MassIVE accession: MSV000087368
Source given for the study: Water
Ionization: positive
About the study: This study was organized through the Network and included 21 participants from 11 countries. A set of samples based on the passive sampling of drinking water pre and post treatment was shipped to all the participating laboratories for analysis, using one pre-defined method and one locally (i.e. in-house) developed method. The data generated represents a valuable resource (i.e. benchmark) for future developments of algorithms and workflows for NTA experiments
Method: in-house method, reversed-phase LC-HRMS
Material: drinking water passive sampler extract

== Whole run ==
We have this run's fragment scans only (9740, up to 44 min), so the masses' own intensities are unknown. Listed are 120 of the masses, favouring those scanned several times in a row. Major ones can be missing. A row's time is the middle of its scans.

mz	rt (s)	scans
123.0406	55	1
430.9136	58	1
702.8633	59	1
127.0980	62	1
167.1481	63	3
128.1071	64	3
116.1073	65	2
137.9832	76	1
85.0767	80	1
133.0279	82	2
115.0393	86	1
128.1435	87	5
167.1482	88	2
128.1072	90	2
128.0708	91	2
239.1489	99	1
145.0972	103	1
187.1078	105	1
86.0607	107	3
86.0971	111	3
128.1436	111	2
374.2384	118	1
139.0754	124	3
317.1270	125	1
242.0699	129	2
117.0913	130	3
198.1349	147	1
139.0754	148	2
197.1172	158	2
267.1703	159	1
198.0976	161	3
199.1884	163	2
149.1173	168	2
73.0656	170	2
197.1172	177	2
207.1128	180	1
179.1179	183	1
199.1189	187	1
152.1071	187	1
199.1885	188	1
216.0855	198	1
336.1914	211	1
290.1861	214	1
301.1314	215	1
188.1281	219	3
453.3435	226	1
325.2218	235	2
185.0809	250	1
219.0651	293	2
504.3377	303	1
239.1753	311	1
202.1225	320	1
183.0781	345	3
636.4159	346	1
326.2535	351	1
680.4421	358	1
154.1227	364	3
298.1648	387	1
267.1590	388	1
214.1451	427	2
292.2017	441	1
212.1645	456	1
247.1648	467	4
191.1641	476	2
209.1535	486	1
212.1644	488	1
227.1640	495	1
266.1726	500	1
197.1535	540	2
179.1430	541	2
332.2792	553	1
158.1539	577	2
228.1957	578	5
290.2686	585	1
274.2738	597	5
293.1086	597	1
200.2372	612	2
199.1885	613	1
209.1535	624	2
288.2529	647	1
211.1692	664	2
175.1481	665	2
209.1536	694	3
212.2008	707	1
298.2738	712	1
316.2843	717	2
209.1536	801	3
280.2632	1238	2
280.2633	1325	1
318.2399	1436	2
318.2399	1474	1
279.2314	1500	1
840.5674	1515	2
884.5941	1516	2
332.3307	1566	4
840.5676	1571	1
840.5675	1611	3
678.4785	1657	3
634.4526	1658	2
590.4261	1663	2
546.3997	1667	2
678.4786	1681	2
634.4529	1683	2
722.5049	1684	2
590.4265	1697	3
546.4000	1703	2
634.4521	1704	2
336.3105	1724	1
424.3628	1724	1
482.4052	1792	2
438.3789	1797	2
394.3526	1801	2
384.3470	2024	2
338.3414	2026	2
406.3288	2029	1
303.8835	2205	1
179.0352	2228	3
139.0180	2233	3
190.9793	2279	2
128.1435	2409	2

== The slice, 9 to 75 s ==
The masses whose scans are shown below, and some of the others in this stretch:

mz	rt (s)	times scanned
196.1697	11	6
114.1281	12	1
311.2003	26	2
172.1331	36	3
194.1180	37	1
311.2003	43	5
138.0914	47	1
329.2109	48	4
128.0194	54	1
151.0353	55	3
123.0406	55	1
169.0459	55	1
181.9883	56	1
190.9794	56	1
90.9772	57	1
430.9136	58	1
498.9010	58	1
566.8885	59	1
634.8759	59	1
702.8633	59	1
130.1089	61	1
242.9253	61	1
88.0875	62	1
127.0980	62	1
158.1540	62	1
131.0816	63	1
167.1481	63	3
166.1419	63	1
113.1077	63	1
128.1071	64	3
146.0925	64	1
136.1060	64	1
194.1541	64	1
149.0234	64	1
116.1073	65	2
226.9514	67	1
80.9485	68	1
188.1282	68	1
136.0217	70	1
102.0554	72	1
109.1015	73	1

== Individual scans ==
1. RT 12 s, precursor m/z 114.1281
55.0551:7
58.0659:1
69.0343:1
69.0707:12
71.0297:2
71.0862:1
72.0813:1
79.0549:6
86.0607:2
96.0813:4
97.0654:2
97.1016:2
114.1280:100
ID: C7H16N+; most likely C7H15N as [M+H]+. No structure assigned. Estimated probability 0.97.
Fragment ions: m/z 55.0551 C4H7+ (C3H9N lost) | m/z 58.0659 C3H8N+ (C4H8 lost) | m/z 69.0707 C5H9+ (C2H7N lost) | m/z 71.0862 C5H11+ (C2H5N lost) | m/z 72.0813 C4H10N+ (C3H6 lost) | m/z 97.1016 C7H13+ (NH3 lost) | m/z 114.1280 C7H16N+ (precursor)
Chance of each structure for C7H15N [M+H]+: Azocane, C1CCCNCCC1 6% | 2,6-Dimethylpiperidine, CC1CCCC(C)N1 5% | 2-ethylpiperidine, CCC1CCCCN1 5% | 2,4-dimethylpiperidine, CC1CCNC(C)C1 4% | other 80%

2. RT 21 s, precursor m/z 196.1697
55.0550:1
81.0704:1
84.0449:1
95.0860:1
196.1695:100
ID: The ion is C12H22NO+. Estimated probability 1.00.
Fragment ions: m/z 55.0550 C4H7+ | m/z 81.0704 C6H9+ | m/z 84.0449 C4H6NO+ | m/z 95.0860 C7H11+ | m/z 196.1695 C12H22NO+ (precursor)

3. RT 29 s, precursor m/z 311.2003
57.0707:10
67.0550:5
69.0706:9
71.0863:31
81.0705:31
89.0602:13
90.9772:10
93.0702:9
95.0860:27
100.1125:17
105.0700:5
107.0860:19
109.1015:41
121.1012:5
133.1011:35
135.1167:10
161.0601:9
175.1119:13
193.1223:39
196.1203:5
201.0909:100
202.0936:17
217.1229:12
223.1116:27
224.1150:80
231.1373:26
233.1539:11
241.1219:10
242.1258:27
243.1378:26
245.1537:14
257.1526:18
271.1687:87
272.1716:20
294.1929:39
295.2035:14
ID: The ion is C21H27O2+. Estimated probability 0.93.
Fragment ions: m/z 57.0707 C4H9+ | m/z 67.0550 C5H7+ | m/z 69.0706 C5H9+ | m/z 71.0863 C5H11+ | m/z 81.0705 C6H9+ | m/z 93.0702 C7H9+ | m/z 95.0860 C7H11+ | m/z 105.0700 C8H9+ | m/z 107.0860 C8H11+ | m/z 109.1015 C8H13+ | m/z 121.1012 C9H13+ | m/z 133.1011 C10H13+ | m/z 135.1167 C10H15+ | m/z 161.0601 C10H9O2+ | m/z 175.1119 C12H15O+ | m/z 193.1223 C12H17O2+ | m/z 201.0909 C13H13O2+ | m/z 217.1229 C14H17O2+ (C7H10 lost) | m/z 223.1116 C16H15O+ (C5H12O lost) | m/z 231.1373 C15H19O2+ (C6H8 lost) | m/z 233.1539 C15H21O2+ (C6H6 lost) | m/z 241.1219 C16H17O2+ (C5H10 lost) | m/z 243.1378 C16H19O2+ (C5H8 lost) | m/z 245.1537 C16H21O2+ (C5H6 lost) | m/z 271.1687 C18H23O2+ (C3H4 lost)

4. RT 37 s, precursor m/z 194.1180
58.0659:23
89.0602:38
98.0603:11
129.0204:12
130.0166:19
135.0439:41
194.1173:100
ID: The ion is C11H16NO2+. Estimated probability 0.99.
Fragment ions: m/z 58.0659 C3H8N+ | m/z 98.0603 C5H8NO+ (C6H8O lost) | m/z 135.0439 C8H7O2+ (C3H9N lost) | m/z 194.1173 C11H16NO2+ (precursor)
Chance of each structure: (3-carboxyphenyl)methyl-trimethylazanium, C[N+](C)(C)Cc1cccc(C(=O)O)c1 as [M]+ 22% | (4-carboxyphenyl)methyl-trimethylazanium, C[N+](C)(C)Cc1ccc(C(=O)O)cc1 as [M]+ 17% | 1,3-Benzodioxolylbutanamine, CCC(N)Cc1ccc2c(c1)OCO2 as [M+H]+ 11% | C[N+](C)(C)CC(=O)c1ccc(O)cc1 as [M]+ (in silico) 3% | other 47%

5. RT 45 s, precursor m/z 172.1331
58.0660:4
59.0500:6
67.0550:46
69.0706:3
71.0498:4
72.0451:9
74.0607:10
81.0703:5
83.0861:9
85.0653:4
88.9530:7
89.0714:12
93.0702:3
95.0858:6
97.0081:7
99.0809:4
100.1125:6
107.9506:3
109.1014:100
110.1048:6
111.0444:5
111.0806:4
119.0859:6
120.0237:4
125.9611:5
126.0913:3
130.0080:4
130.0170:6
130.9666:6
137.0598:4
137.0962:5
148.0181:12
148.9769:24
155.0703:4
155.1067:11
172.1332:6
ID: C9H18NO2+; most likely C9H14O2 as [M+NH4]+. No structure assigned. Estimated probability 0.78.
Fragment ions: m/z 59.0500 C3H7O+ | m/z 67.0550 C5H7+ | m/z 81.0703 C6H9+ (C3H9NO2 lost) | m/z 83.0861 C6H11+ (C3H7NO2 lost) | m/z 95.0858 C7H11+ (C2H7NO2 lost) | m/z 99.0809 C6H11O+ (C3H7NO lost) | m/z 109.1014 C8H13+ (CH5NO2 lost) | m/z 119.0859 C9H11+ (2 H2O + NH3 lost) | m/z 137.0962 C9H13O+ (H2O + NH3 lost) | m/z 155.1067 C9H15O2+ (NH3 lost) | m/z 172.1332 C9H18NO2+ (precursor)

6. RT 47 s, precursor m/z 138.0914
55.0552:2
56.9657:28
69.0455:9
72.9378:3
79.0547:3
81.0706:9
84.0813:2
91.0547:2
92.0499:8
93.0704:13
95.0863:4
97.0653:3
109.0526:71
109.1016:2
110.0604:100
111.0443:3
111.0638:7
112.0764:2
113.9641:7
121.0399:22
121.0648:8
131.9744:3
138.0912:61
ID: C8H12NO+; most likely C8H11NO as [M+H]+. No structure assigned. Estimated probability 0.93.
Fragment ions: m/z 81.0706 C6H9+ (C2H3NO lost) | m/z 92.0499 C6H6N+ (C2H6O lost) | m/z 93.0704 C7H9+ (CH3NO lost) | m/z 109.0526 C6H7NO+• | m/z 110.0604 C6H8NO+ (C2H4 lost) | m/z 121.0648 C8H9O+ (NH3 lost) | m/z 138.0912 C8H12NO+ (precursor)
Chance of each structure for C8H11NO [M+H]+: 4-(ethylamino)phenol, CCNc1ccc(O)cc1 10% | other 90%

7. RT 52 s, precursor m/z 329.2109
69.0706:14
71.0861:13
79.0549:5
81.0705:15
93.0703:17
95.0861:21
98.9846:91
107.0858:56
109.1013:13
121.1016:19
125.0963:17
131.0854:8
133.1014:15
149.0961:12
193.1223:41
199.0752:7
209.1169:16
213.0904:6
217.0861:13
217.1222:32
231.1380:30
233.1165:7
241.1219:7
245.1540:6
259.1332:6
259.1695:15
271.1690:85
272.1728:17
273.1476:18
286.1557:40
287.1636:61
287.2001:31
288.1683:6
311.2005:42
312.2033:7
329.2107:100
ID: C21H29O3+; most likely C21H28O3 as [M+H]+. No structure assigned. Estimated probability 0.82. Likely class: Benzopyrans.
Fragment ions: m/z 69.0706 C5H9+ | m/z 71.0861 C5H11+ | m/z 79.0549 C6H7+ | m/z 81.0705 C6H9+ | m/z 93.0703 C7H9+ | m/z 95.0861 C7H11+ | m/z 107.0858 C8H11+ | m/z 109.1013 C8H13+ | m/z 121.1016 C9H13+ | m/z 125.0963 C8H13O+ | m/z 131.0854 C10H11+ | m/z 133.1014 C10H13+ | m/z 149.0961 C10H13O+ | m/z 193.1223 C12H17O2+ | m/z 199.0752 C13H11O2+ | m/z 209.1169 C12H17O3+ | m/z 213.0904 C14H13O2+ | m/z 217.0861 C13H13O3+ | m/z 217.1222 C14H17O2+ | m/z 231.1380 C15H19O2+ (C6H10O lost) | m/z 233.1165 C14H17O3+ (C7H12 lost) | m/z 241.1219 C16H17O2+ (C5H12O lost) | m/z 245.1540 C16H21O2+ (C5H8O lost) | m/z 259.1332 C16H19O3+ (C5H10 lost) | m/z 259.1695 C17H23O2+ (C4H6O lost) | m/z 271.1690 C18H23O2+ (C3H6O lost) | m/z 273.1476 C17H21O3+ (C4H8 lost) | m/z 286.1557 C18H22O3+• | m/z 287.1636 C18H23O3+ (C3H6 lost) | m/z 287.2001 C19H27O2+ (C2H2O lost) | m/z 311.2005 C21H27O2+ (H2O lost) | m/z 329.2107 C21H29O3+ (precursor)
Chance of each structure for C21H28O3 [M+H]+: CCCCCc1cc(O)c2c(c1)OC(C)(C)C1=C2C(=O)C(C)CC1 8% | CCCCCc1cc(O)c2c(c1)OC(C)(C)C1=C2CC(C)CC1=O 8% | other 84%

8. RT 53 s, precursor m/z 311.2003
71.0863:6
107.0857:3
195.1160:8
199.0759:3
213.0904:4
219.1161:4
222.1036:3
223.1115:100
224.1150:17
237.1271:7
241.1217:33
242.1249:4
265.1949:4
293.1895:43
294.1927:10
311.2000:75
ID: [M+H]+ of C21H26O2: Cannabinol, CCCCCc1cc(O)c2c(c1)OC(C)(C)c1ccc(C)cc1-2, or an isomer much like it. Estimated probability 0.99. Likely class: Benzopyrans.
Fragment ions: m/z 71.0863 C5H11+ | m/z 195.1160 C15H15+ | m/z 213.0904 C14H13O2+ (C7H14 lost) | m/z 223.1115 C16H15O+ (C5H12O lost) | m/z 237.1271 C17H17O+ (C4H10O lost) | m/z 241.1217 C16H17O2+ (C5H10 lost) | m/z 293.1895 C21H25O+ (H2O lost) | m/z 311.2000 C21H27O2+ (precursor)
Chance of each structure for C21H26O2 [M+H]+: Cannabinol, CCCCCc1cc(O)c2c(c1)OC(C)(C)c1ccc(C)cc1-2 37% | Cannabinodiol, C=C(C)c1ccc(C)cc1-c1c(O)cc(CCCCC)cc1O 5% | 6,6,10-trimethyl-3-pentylbenzo[c]chromen-1-ol, CCCCCc1cc(O)c2c(c1)OC(C)(C)c1cccc(C)c1-2 4% | other 54%

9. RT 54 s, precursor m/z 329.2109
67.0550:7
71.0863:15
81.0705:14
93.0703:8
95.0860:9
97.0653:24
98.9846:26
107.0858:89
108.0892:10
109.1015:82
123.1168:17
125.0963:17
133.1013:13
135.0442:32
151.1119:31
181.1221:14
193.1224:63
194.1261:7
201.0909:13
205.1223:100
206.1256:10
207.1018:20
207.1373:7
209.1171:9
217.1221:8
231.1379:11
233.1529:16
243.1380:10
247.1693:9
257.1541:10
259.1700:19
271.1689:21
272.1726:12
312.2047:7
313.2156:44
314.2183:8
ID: C21H29O3+; most likely C21H28O3 as [M+H]+. No structure assigned. Estimated probability 0.75.
Fragment ions: m/z 67.0550 C5H7+ | m/z 71.0863 C5H11+ | m/z 81.0705 C6H9+ | m/z 93.0703 C7H9+ | m/z 95.0860 C7H11+ | m/z 97.0653 C6H9O+ | m/z 107.0858 C8H11+ | m/z 109.1015 C8H13+ | m/z 123.1168 C9H15+ | m/z 125.0963 C8H13O+ | m/z 133.1013 C10H13+ | m/z 135.0442 C8H7O2+ | m/z 151.1119 C10H15O+ | m/z 181.1221 C11H17O2+ | m/z 193.1224 C12H17O2+ | m/z 201.0909 C13H13O2+ | m/z 205.1223 C13H17O2+ | m/z 207.1018 C12H15O3+ | m/z 207.1373 C13H19O2+ | m/z 209.1171 C12H17O3+ | m/z 217.1221 C14H17O2+ | m/z 231.1379 C15H19O2+ (C6H10O lost) | m/z 233.1529 C15H21O2+ (C6H8O lost) | m/z 243.1380 C16H19O2+ (C5H10O lost) | m/z 247.1693 C16H23O2+ (C5H6O lost) | m/z 257.1541 C17H21O2+ (C4H8O lost) | m/z 259.1700 C17H23O2+ (C4H6O lost) | m/z 271.1689 C18H23O2+ (C3H6O lost)

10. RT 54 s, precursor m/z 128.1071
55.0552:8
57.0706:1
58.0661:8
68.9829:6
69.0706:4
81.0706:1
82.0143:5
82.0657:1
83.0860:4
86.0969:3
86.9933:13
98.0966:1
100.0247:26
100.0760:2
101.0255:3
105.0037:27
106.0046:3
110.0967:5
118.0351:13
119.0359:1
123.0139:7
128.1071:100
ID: The ion is C7H14NO+.

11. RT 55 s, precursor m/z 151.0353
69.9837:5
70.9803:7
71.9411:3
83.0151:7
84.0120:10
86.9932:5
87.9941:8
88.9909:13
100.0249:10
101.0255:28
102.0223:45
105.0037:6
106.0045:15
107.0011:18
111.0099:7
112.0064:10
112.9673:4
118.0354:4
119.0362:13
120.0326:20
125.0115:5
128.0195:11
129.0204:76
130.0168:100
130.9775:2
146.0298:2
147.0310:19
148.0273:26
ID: Probably not a sample metabolite as such: magnesium adduct ion, MgC5H7N2O2+. A better scan would help confirm this. Estimated probability 0.77.

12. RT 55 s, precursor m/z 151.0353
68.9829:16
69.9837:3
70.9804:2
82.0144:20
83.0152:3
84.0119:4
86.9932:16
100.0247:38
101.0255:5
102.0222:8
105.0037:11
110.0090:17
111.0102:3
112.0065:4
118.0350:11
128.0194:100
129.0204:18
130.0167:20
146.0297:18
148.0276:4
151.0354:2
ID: Probably not a sample metabolite as such: magnesium adduct ion, MgC5H7N2O2+. Estimated probability 0.79.

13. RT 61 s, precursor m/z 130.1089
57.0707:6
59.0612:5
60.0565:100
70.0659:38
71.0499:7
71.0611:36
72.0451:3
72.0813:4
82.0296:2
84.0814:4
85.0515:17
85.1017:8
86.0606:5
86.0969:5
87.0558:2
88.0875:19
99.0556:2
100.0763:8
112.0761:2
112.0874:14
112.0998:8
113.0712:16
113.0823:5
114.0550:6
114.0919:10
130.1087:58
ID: C4H12N5+; most likely C4H11N5 as [M+H]+. No structure assigned. Estimated probability 0.92. Likely class: Organonitrogen compounds. A better scan would help confirm this.
Fragment ions: m/z 59.0612 C2H7N2+ (C2H5N3 lost) | m/z 71.0611 C3H7N2+ (CH5N3 lost) | m/z 88.0875 C3H10N3+ (CH2N2 lost) | m/z 113.0823 C4H9N4+ (NH3 lost) | m/z 130.1087 C4H12N5+ (precursor)

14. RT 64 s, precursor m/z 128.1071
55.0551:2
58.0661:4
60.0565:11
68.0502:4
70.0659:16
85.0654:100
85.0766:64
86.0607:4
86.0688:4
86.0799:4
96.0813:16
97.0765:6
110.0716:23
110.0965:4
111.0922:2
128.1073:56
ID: C7H14NO+; most likely C7H13NO as [M+H]+. No structure assigned. Estimated probability 0.75.
Fragment ions: m/z 58.0661 C3H8N+ (C4H6O lost) | m/z 68.0502 C4H6N+ (C3H8O lost) | m/z 70.0659 C4H8N+ (C3H6O lost) | m/z 85.0654 C5H9O+ (C2H5N lost) | m/z 86.0607 C4H8NO+ (C3H6 lost) | m/z 96.0813 C6H10N+ (CH4O lost) | m/z 128.1073 C7H14NO+ (precursor)

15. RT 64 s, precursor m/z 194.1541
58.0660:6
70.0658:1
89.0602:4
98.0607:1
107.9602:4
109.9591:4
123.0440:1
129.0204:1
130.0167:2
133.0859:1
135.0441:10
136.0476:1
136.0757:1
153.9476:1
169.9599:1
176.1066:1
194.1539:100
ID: Ion formula probably C12H20NO+. The call may need more than this one scan.

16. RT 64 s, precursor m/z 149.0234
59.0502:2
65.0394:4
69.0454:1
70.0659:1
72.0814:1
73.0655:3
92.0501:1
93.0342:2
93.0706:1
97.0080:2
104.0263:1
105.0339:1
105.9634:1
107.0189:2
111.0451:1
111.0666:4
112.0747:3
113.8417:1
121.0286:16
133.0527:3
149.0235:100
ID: Ion formula probably C8H5O3+. Estimated probability 0.73.
Fragment ions: m/z 65.0394 C5H5+ (C3O3 lost) | m/z 93.0342 C6H5O+ (C2O2 lost) | m/z 105.0339 C7H5O+ (CO2 lost) | m/z 121.0286 C7H5O2+ (CO lost) | m/z 149.0235 C8H5O3+ (precursor)

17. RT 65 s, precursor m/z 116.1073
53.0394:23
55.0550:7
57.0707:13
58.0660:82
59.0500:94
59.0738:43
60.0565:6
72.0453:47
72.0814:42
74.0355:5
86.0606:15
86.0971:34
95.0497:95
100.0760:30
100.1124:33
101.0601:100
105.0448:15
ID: Ion formula probably C6H14NO+. May be an in-source fragment. Estimated probability 0.82.
Fragment ions: m/z 53.0394 C4H5+ | m/z 55.0550 C4H7+ (C2H7NO lost) | m/z 57.0707 C4H9+ (C2H5NO lost) | m/z 58.0660 C3H8N+ (C3H6O lost) | m/z 59.0500 C3H7O+ (C3H7N lost) | m/z 72.0453 C3H6NO+ (C3H8 lost) | m/z 72.0814 C4H10N+ (C2H4O lost) | m/z 86.0606 C4H8NO+ (C2H6 lost) | m/z 86.0971 C5H12N+ (CH2O lost) | m/z 100.0760 C5H10NO+ (CH4 lost)

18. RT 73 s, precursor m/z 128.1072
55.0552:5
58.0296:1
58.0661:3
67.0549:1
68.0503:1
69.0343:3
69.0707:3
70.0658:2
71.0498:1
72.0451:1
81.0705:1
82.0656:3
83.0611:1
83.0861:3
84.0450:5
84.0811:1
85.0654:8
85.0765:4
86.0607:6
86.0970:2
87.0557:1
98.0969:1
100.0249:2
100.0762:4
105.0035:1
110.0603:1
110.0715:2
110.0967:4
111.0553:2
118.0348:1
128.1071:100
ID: C7H14NO+; most likely C7H13NO as [M+H]+. No structure assigned. Estimated probability 0.74.
Fragment ions: m/z 55.0552 C4H7+ (C3H7NO lost) | m/z 58.0296 C2H4NO+ (C5H10 lost) | m/z 58.0661 C3H8N+ (C4H6O lost) | m/z 67.0549 C5H7+ (C2H7NO lost) | m/z 68.0503 C4H6N+ (C3H8O lost) | m/z 69.0343 C4H5O+ (C3H9N lost) | m/z 69.0707 C5H9+ (C2H5NO lost) | m/z 70.0658 C4H8N+ (C3H6O lost) | m/z 71.0498 C4H7O+ (C3H7N lost) | m/z 72.0451 C3H6NO+ (C4H8 lost) | m/z 81.0705 C6H9+ (CH5NO lost) | m/z 82.0656 C5H8N+ (C2H6O lost) | m/z 83.0861 C6H11+ (CH3NO lost) | m/z 84.0450 C4H6NO+ (C3H8 lost) | m/z 84.0811 C5H10N+ (C2H4O lost) | m/z 85.0654 C5H9O+ (C2H5N lost) | m/z 86.0607 C4H8NO+ (C3H6 lost) | m/z 86.0970 C5H12N+ (C2H2O lost) | m/z 98.0969 C6H12N+ (CH2O lost) | m/z 100.0762 C5H10NO+ (C2H4 lost) | m/z 110.0967 C7H12N+ (H2O lost) | m/z 128.1071 C7H14NO+ (precursor)

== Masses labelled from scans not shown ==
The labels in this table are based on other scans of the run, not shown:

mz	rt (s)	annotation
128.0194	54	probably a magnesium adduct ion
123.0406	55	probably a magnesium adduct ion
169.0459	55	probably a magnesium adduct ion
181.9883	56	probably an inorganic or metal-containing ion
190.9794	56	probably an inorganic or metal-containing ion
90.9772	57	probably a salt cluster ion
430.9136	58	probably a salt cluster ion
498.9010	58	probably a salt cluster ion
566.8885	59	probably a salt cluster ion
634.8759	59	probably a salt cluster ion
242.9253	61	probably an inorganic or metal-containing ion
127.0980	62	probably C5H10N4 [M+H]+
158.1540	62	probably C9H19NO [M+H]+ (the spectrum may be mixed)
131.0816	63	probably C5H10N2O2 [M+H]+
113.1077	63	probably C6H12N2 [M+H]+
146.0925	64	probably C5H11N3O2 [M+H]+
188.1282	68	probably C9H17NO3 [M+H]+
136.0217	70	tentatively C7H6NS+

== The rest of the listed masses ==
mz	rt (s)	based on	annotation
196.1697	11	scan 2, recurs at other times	C12H22NO+ (perhaps background, or a peak's tail)
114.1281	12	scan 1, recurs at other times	probably C7H15N [M+H]+ (perhaps background, or a peak's tail)
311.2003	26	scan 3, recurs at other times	C21H27O2+ (perhaps background, or a peak's tail)
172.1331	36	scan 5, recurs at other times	probably C9H14O2 [M+NH4]+ (perhaps background, or a peak's tail)
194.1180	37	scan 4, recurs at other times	C11H16NO2+ (perhaps background, or a peak's tail)
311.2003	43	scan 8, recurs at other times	Cannabinol or an isomer, C21H26O2 [M+H]+ (perhaps background, or a peak's tail)
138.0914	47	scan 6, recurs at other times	probably C8H11NO [M+H]+ (perhaps background, or a peak's tail)
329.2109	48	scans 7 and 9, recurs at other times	probably C21H28O3 [M+H]+ (perhaps background, or a peak's tail)
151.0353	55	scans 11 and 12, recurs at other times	probably a magnesium adduct ion (perhaps background, or a peak's tail)
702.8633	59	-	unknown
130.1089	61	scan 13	probably C4H11N5 [M+H]+
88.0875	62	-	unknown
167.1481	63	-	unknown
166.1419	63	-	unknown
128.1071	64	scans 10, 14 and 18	probably C7H13NO [M+H]+
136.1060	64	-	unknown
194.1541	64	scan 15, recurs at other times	tentatively C12H20NO+ (perhaps background, or a peak's tail)
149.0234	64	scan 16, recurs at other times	tentatively C8H5O3+ (perhaps background, or a peak's tail)
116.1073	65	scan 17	tentatively C6H14NO+
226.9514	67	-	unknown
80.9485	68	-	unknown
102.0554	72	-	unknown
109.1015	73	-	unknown